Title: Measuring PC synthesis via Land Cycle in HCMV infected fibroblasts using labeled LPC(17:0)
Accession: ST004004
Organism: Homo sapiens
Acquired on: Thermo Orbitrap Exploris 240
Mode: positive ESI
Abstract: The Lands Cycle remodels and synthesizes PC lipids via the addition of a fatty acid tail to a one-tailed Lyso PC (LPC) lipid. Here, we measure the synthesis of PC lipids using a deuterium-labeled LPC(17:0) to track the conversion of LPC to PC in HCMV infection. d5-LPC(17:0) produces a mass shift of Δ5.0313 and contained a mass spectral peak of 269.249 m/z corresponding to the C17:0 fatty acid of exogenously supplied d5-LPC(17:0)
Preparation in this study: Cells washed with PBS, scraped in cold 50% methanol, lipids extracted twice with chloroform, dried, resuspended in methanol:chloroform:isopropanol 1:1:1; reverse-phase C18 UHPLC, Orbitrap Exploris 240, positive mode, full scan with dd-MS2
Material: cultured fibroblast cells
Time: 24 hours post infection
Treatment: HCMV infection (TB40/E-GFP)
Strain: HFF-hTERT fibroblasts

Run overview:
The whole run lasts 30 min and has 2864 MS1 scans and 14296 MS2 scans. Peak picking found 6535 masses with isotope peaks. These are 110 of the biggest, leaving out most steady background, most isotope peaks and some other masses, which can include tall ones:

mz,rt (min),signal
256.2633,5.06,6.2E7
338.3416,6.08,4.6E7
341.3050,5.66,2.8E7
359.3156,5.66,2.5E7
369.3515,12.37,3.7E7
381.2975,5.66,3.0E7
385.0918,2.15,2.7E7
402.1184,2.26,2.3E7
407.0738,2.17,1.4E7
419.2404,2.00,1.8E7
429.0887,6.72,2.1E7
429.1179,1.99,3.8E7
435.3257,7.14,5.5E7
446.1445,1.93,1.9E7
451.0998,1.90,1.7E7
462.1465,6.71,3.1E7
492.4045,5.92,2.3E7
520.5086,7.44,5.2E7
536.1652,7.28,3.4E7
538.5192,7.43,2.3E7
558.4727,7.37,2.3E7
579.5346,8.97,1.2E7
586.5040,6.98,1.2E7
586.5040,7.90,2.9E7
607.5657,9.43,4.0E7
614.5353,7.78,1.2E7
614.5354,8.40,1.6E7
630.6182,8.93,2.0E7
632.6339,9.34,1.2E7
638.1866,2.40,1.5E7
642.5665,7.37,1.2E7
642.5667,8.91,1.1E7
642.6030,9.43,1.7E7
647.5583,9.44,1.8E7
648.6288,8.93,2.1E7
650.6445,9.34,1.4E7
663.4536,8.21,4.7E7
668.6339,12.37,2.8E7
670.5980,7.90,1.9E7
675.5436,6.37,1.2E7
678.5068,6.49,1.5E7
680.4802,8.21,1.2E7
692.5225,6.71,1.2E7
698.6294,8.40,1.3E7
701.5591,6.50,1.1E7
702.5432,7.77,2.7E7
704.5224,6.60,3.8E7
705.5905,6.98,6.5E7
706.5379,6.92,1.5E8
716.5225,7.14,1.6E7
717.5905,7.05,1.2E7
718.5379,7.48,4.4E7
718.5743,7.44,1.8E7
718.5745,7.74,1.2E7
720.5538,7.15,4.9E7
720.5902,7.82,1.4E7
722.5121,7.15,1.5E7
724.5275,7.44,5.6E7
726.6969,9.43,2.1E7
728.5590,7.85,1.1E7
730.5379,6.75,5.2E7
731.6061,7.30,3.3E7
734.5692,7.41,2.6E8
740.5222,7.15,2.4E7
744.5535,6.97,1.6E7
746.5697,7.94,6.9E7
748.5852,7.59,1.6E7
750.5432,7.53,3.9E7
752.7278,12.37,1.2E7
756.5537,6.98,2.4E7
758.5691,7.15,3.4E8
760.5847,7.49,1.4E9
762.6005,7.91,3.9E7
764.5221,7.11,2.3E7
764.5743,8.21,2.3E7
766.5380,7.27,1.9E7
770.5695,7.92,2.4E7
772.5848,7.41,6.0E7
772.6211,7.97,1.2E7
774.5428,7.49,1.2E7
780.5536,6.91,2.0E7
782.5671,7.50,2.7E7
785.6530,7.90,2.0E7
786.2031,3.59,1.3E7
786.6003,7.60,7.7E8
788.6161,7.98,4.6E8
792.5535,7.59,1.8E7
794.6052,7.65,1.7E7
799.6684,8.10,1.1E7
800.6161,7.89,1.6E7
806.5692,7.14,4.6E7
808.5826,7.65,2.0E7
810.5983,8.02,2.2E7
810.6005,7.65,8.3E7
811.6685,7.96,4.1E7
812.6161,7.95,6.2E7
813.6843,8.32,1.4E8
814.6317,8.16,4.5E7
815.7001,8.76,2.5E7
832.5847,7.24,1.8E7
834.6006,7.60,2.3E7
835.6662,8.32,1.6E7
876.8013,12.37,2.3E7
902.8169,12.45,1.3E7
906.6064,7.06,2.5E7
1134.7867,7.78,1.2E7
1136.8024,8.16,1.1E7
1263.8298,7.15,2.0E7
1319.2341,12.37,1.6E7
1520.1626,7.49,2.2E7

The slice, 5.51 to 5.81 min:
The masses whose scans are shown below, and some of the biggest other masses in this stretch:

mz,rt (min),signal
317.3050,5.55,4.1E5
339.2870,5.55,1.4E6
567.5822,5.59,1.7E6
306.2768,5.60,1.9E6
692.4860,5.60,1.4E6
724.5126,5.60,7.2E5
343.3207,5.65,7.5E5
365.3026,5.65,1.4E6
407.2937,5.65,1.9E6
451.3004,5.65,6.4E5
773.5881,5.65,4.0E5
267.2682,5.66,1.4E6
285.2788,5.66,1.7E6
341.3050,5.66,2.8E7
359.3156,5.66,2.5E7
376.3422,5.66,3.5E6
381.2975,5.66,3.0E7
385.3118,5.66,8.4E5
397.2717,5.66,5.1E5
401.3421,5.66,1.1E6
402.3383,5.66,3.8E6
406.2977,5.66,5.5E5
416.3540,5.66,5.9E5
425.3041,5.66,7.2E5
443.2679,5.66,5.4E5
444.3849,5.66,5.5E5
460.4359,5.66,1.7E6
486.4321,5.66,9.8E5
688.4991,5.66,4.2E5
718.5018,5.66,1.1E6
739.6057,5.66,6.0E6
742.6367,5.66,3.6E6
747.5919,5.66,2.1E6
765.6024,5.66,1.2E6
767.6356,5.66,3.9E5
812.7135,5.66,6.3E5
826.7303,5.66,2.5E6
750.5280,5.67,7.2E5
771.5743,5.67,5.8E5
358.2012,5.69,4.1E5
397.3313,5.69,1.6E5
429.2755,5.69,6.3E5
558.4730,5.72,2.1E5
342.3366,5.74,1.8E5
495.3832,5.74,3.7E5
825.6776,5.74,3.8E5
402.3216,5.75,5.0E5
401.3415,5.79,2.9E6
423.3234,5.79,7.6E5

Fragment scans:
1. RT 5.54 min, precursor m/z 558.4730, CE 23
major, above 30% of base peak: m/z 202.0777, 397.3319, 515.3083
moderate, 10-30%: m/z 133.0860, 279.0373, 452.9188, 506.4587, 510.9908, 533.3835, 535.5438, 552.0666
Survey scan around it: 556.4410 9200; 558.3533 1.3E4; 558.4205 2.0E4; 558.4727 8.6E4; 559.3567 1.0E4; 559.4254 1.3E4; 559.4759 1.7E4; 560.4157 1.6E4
Composition C32H64NO6+; not identified further. A better scan would help confirm this.

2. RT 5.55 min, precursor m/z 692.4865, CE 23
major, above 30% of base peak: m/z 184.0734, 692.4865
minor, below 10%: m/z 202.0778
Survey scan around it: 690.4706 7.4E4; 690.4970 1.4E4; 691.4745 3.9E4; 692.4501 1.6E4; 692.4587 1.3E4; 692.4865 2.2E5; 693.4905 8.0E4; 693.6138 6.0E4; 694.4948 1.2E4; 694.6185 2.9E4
Tentative composition C36H71NO9P+.
Annotated peaks:
184.0734: C5H15NO4P+
692.4865: C36H71NO9P+ (precursor)

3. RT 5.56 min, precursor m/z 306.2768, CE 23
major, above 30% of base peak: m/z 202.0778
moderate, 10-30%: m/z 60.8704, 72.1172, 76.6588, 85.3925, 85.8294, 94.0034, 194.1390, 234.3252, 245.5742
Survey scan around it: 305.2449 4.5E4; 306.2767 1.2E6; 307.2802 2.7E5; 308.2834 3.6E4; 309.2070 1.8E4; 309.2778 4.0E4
Tentative composition C18H37NNaO+. This ion alone may not settle the call. Some main peaks are unassigned, so the spectrum may be mixed.

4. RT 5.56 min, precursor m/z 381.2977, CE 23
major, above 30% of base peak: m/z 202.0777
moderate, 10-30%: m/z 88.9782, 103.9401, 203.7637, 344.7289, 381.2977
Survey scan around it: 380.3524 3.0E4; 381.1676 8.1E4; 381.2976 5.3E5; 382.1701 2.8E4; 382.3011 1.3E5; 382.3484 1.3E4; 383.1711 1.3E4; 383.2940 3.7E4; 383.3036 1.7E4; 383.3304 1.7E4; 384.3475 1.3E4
Tentative composition C21H42NaO4+. This ion alone may not settle the call.

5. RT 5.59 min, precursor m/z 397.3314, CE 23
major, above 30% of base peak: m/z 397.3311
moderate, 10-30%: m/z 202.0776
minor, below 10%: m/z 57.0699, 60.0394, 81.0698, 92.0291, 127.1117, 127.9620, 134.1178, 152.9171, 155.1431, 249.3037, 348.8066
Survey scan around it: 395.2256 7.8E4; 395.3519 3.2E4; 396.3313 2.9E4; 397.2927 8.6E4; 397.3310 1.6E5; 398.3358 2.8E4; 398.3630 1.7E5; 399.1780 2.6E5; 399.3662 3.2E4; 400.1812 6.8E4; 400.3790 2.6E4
Tentative composition C24H45O4+.

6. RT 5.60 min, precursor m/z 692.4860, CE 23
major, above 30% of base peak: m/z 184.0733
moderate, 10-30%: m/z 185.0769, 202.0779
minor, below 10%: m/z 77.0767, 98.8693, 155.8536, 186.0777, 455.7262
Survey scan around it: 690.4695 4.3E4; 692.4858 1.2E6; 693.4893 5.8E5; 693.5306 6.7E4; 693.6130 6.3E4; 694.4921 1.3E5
Tentative composition C36H71NO9P+. A better scan would help confirm this.
Annotated peaks:
184.0733: C5H15NO4P+

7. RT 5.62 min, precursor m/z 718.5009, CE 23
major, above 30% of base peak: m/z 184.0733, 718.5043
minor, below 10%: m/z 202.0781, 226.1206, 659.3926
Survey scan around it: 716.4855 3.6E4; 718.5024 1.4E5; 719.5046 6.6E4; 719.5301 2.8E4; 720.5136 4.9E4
C38H73NO9P+; most likely C38H74NO10P as [M+H-H2O]+. No structure assigned. A better scan would help confirm this.
Annotated peaks:
184.0733: C5H15NO4P+
718.5043: C38H73NO9P+ (precursor)

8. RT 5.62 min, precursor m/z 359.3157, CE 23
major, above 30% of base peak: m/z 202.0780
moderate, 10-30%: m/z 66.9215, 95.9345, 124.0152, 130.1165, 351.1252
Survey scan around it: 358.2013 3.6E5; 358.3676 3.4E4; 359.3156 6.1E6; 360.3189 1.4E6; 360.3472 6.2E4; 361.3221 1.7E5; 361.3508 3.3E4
Comes out with scan 4, and the two masses fit one molecule, C21H42O4, as [M+Na]+ there and [M+H]+ here. So this ion is probably C21H43O4+.

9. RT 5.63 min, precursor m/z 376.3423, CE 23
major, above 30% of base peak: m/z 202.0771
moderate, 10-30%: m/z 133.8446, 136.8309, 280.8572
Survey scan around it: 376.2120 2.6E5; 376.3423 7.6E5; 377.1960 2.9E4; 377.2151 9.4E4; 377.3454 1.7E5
Appears at about the same time as scan 4, and the two masses fit one molecule, C21H42O4, as [M+Na]+ there and [M+NH4]+ here. So this ion is probably C21H46NO4+.

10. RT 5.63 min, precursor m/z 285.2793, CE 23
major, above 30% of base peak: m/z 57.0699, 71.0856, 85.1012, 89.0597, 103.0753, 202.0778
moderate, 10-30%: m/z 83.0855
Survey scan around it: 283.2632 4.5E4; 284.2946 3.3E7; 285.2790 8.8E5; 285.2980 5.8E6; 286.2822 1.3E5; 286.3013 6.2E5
Composition C18H37O2+; not identified further. Possibly formed in the source.
Annotated peaks:
57.0699: C4H9+
71.0856: C5H11+
83.0855: C6H11+
85.1012: C6H13+
103.0753: C5H11O2+ (loss of C13H26)

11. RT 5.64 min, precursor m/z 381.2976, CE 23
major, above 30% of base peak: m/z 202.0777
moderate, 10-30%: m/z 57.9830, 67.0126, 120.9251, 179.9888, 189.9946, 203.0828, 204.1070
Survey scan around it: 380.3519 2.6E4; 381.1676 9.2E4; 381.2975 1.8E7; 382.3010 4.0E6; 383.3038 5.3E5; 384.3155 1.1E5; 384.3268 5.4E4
Tentative composition C21H42NaO4+. This ion alone may not settle the call.

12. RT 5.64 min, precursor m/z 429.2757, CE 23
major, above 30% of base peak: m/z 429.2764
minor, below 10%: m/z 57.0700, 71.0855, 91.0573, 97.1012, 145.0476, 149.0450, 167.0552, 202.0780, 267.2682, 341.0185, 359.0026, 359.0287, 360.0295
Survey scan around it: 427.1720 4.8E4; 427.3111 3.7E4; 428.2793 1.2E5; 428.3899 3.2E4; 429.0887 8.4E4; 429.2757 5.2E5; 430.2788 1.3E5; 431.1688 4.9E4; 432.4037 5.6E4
Likely siloxane background ion.

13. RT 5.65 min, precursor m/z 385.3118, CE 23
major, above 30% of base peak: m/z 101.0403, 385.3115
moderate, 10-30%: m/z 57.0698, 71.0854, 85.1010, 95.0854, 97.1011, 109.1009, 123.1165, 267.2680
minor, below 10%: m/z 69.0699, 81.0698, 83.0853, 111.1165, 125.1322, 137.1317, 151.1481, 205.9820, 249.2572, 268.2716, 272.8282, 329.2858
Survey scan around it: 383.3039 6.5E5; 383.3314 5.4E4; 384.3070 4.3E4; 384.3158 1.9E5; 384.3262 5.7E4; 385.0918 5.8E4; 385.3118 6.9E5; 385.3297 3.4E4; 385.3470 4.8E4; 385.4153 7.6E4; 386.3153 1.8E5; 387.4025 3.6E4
Formula: undetermined. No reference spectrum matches.

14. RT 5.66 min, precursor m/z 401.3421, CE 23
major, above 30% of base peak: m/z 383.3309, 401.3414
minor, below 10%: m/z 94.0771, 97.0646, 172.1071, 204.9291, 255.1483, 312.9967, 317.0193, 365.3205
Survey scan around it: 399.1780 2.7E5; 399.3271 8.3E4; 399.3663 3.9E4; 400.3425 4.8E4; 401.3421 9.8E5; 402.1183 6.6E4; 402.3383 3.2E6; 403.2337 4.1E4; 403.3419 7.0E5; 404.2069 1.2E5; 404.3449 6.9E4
[M+H]+ of C27H44O2; best candidate, uncertain: Colestolone, CC(C)CCCC(C)C1CC(=O)C2=C3CCC4CC(O)CCC4(C)C3CCC21C.
Structure candidates for C27H44O2 [M+H]+, most likely first:
Colestolone, CC(C)CCCC(C)C1CC(=O)C2=C3CCC4CC(O)CCC4(C)C3CCC21C, p=0.52
CC(C)CCCC(C)C1CCC2C3=C(CCC21C)C1(C)CCC(O)CC1CC3=O, p=0.03
none of these, p=0.45
Annotated peaks:
97.0646: C6H9O+
365.3205: C27H41+ (loss of 2 H2O)
383.3309: C27H43O+ (loss of H2O)
401.3414: C27H45O2+ (precursor)

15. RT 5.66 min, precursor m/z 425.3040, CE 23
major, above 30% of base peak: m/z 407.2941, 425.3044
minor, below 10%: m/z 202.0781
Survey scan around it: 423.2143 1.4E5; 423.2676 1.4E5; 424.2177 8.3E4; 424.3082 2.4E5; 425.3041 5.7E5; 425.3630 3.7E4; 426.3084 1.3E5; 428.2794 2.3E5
Tentative composition C28H41O3+. A better scan would help confirm this.
Structure candidates for C28H40O3 [M+H]+, most likely first:
9alpha,11alpha-dihydroxyergosta-4,6,8(14),22-tetraen-3-one, CC(C)C(C)C=CC(C)C1CCC2=C3C=CC4=CC(=O)CCC4(C)C3(O)C(O)CC21C, p=0.12
9alpha,15alpha-dihydroxyergosta-4,6,8(14),22-tetraene-3-one, CC(C)C(C)C=CC(C)C1CC(O)C2=C3C=CC4=CC(=O)CCC4(C)C3(O)CCC21C, p=0.05
none of these, p=0.83
Annotated peaks:
407.2941: C28H39O2+ (loss of H2O)
425.3044: C28H41O3+ (precursor)

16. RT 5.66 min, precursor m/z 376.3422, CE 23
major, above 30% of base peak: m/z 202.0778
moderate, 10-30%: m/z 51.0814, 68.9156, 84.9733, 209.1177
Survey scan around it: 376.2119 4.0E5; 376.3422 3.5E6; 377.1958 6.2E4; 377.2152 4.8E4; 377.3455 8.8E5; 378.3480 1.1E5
Appears at about the same time as scan 4, and the two masses fit one molecule, C21H42O4, as [M+Na]+ there and [M+NH4]+ here. That would make the ion C21H46NO4+.

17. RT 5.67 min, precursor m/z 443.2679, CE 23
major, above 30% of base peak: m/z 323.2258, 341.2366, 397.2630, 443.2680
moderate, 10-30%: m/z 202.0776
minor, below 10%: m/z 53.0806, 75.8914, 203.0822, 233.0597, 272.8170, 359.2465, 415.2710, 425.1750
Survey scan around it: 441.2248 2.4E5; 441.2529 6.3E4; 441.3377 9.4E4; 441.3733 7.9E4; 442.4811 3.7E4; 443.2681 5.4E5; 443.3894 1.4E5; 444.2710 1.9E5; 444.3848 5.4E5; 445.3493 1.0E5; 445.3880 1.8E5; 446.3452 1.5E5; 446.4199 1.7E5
Mass differences fit CH2O2 to 397.2630. Candidate ion formulas, none certain: C20H45O6P2+, score 0.28. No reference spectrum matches.

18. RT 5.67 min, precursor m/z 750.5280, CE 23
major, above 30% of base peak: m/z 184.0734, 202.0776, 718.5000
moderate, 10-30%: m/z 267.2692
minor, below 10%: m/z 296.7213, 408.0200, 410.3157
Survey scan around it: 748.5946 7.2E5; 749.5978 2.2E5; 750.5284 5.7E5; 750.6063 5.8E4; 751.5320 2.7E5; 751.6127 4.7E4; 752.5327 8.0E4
Tentative composition C39H77NO10P+.
Annotated peaks:
184.0734: C5H15NO4P+
718.5000: C38H73NO9P+ (loss of CH4O)

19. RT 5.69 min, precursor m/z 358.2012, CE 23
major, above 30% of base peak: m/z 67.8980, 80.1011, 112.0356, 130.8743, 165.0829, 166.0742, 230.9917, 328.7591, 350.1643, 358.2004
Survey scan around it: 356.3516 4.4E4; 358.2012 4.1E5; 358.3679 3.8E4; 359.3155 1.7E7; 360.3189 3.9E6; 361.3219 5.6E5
Composition C21H28NO4+; not identified further. A better scan would help confirm this.

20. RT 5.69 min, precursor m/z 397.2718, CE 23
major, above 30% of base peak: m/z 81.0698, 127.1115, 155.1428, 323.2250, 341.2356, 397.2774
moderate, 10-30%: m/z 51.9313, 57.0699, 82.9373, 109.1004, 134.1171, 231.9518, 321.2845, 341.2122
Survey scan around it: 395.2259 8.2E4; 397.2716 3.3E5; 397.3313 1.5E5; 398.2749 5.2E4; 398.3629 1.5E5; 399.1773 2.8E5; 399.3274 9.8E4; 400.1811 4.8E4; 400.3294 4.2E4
Appears at about the same time as scan 4, and together they fit one molecule, C21H42O4, as [M+Na]+ there and [M+K]+ here. So this ion is probably C21H42KO4+.

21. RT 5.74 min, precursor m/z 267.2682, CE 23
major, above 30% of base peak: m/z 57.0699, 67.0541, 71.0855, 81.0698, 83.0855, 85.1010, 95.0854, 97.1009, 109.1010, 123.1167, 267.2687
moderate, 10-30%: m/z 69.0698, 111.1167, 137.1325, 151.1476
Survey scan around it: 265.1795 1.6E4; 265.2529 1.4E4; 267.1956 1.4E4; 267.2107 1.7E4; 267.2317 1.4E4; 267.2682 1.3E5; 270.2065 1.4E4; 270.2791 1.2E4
Composition C18H35O+; not identified further.
Annotated peaks:
57.0699: C4H9+
67.0541: C5H7+
69.0698: C5H9+ (loss of C13H26O)
71.0855: C5H11+ (loss of C13H24O)
81.0698: C6H9+ (loss of C12H26O)
83.0855: C6H11+ (loss of C12H24O)
85.1010: C6H13+ (loss of C12H22O)
95.0854: C7H11+ (loss of C11H24O)
97.1009: C7H13+ (loss of C11H22O)
109.1010: C8H13+ (loss of C10H22O)
111.1167: C8H15+ (loss of C10H20O)
123.1167: C9H15+ (loss of C9H20O)
137.1325: C10H17+ (loss of C8H18O)
151.1476: C11H19+ (loss of C7H16O)
267.2687: C18H35O+ (precursor)

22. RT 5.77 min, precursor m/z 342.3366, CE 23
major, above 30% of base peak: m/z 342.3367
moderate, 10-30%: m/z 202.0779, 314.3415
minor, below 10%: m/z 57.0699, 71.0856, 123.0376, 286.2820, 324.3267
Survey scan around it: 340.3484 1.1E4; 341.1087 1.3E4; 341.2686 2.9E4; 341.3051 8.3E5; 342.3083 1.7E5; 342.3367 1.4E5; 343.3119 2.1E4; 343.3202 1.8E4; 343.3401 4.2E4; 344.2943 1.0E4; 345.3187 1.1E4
Composition C21H44NO2+; not identified further.
Annotated peaks:
57.0699: C4H9+
71.0856: C5H11+
314.3415: C20H44NO+ (loss of CO)
324.3267: C21H42NO+ (loss of H2O)
342.3367: C21H44NO2+ (precursor)

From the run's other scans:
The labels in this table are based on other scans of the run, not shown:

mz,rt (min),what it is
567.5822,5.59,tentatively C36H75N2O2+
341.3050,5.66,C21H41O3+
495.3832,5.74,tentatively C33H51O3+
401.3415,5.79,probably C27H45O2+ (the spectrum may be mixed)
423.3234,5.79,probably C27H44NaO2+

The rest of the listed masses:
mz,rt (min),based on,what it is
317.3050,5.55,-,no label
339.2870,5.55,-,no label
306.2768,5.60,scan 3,tentatively C18H37NNaO+ (the spectrum may be mixed)
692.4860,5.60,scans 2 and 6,tentatively C36H71NO9P+
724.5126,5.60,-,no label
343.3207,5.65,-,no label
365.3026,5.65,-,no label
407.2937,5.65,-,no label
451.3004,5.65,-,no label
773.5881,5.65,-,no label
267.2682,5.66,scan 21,C18H35O+
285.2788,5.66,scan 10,C18H37O2+
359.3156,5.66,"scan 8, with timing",probably [M+H]+ of the molecule that gives 381.2975 (tentatively C21H42O4)
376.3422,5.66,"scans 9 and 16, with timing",probably [M+NH4]+ of the molecule that gives 381.2975 (tentatively C21H42O4)
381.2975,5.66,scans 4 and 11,"tentatively C21H42NaO4+, which with 359.3156, 376.3422, 397.2717 and 739.6057 fits [M+Na]+ of C21H42O4"
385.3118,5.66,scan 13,no label
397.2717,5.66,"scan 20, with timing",probably [M+K]+ of the molecule that gives 381.2975 (tentatively C21H42O4)
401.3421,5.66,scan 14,"tentatively Colestolone, C27H44O2 [M+H]+"
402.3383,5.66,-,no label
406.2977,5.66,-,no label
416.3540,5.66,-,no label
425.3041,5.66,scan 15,tentatively C28H41O3+
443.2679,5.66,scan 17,no label
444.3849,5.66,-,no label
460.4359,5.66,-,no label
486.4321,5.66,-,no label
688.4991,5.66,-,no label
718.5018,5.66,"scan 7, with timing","C38H73NO9P+, probably an in-source fragment of the molecule that gives 750.5280 (tentatively C39H77NO10P+)"
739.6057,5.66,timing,probably [2M+Na]+ of the molecule that gives 381.2975 (tentatively C21H42O4)
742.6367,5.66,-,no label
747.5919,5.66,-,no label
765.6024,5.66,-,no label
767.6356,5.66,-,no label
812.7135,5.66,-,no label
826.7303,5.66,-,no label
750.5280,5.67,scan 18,tentatively C39H77NO10P+
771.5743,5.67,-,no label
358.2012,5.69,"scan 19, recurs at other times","probably C21H28NO4+ (perhaps background, or a peak's tail)"
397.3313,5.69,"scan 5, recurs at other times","tentatively C24H45O4+ (perhaps background, or a peak's tail)"
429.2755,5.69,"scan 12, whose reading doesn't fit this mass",no label
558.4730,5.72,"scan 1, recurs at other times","probably C32H64NO6+ (perhaps background, or a peak's tail)"
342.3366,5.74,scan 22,C21H44NO2+
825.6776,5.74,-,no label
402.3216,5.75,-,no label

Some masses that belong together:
- At 5.66 min, 5 masses probably come from one molecule, C21H42O4: 381.2975 [M+Na]+, 359.3156 [M+H]+, 376.3422 [M+NH4]+, 397.2717 [M+K]+ and 739.6057 [2M+Na]+.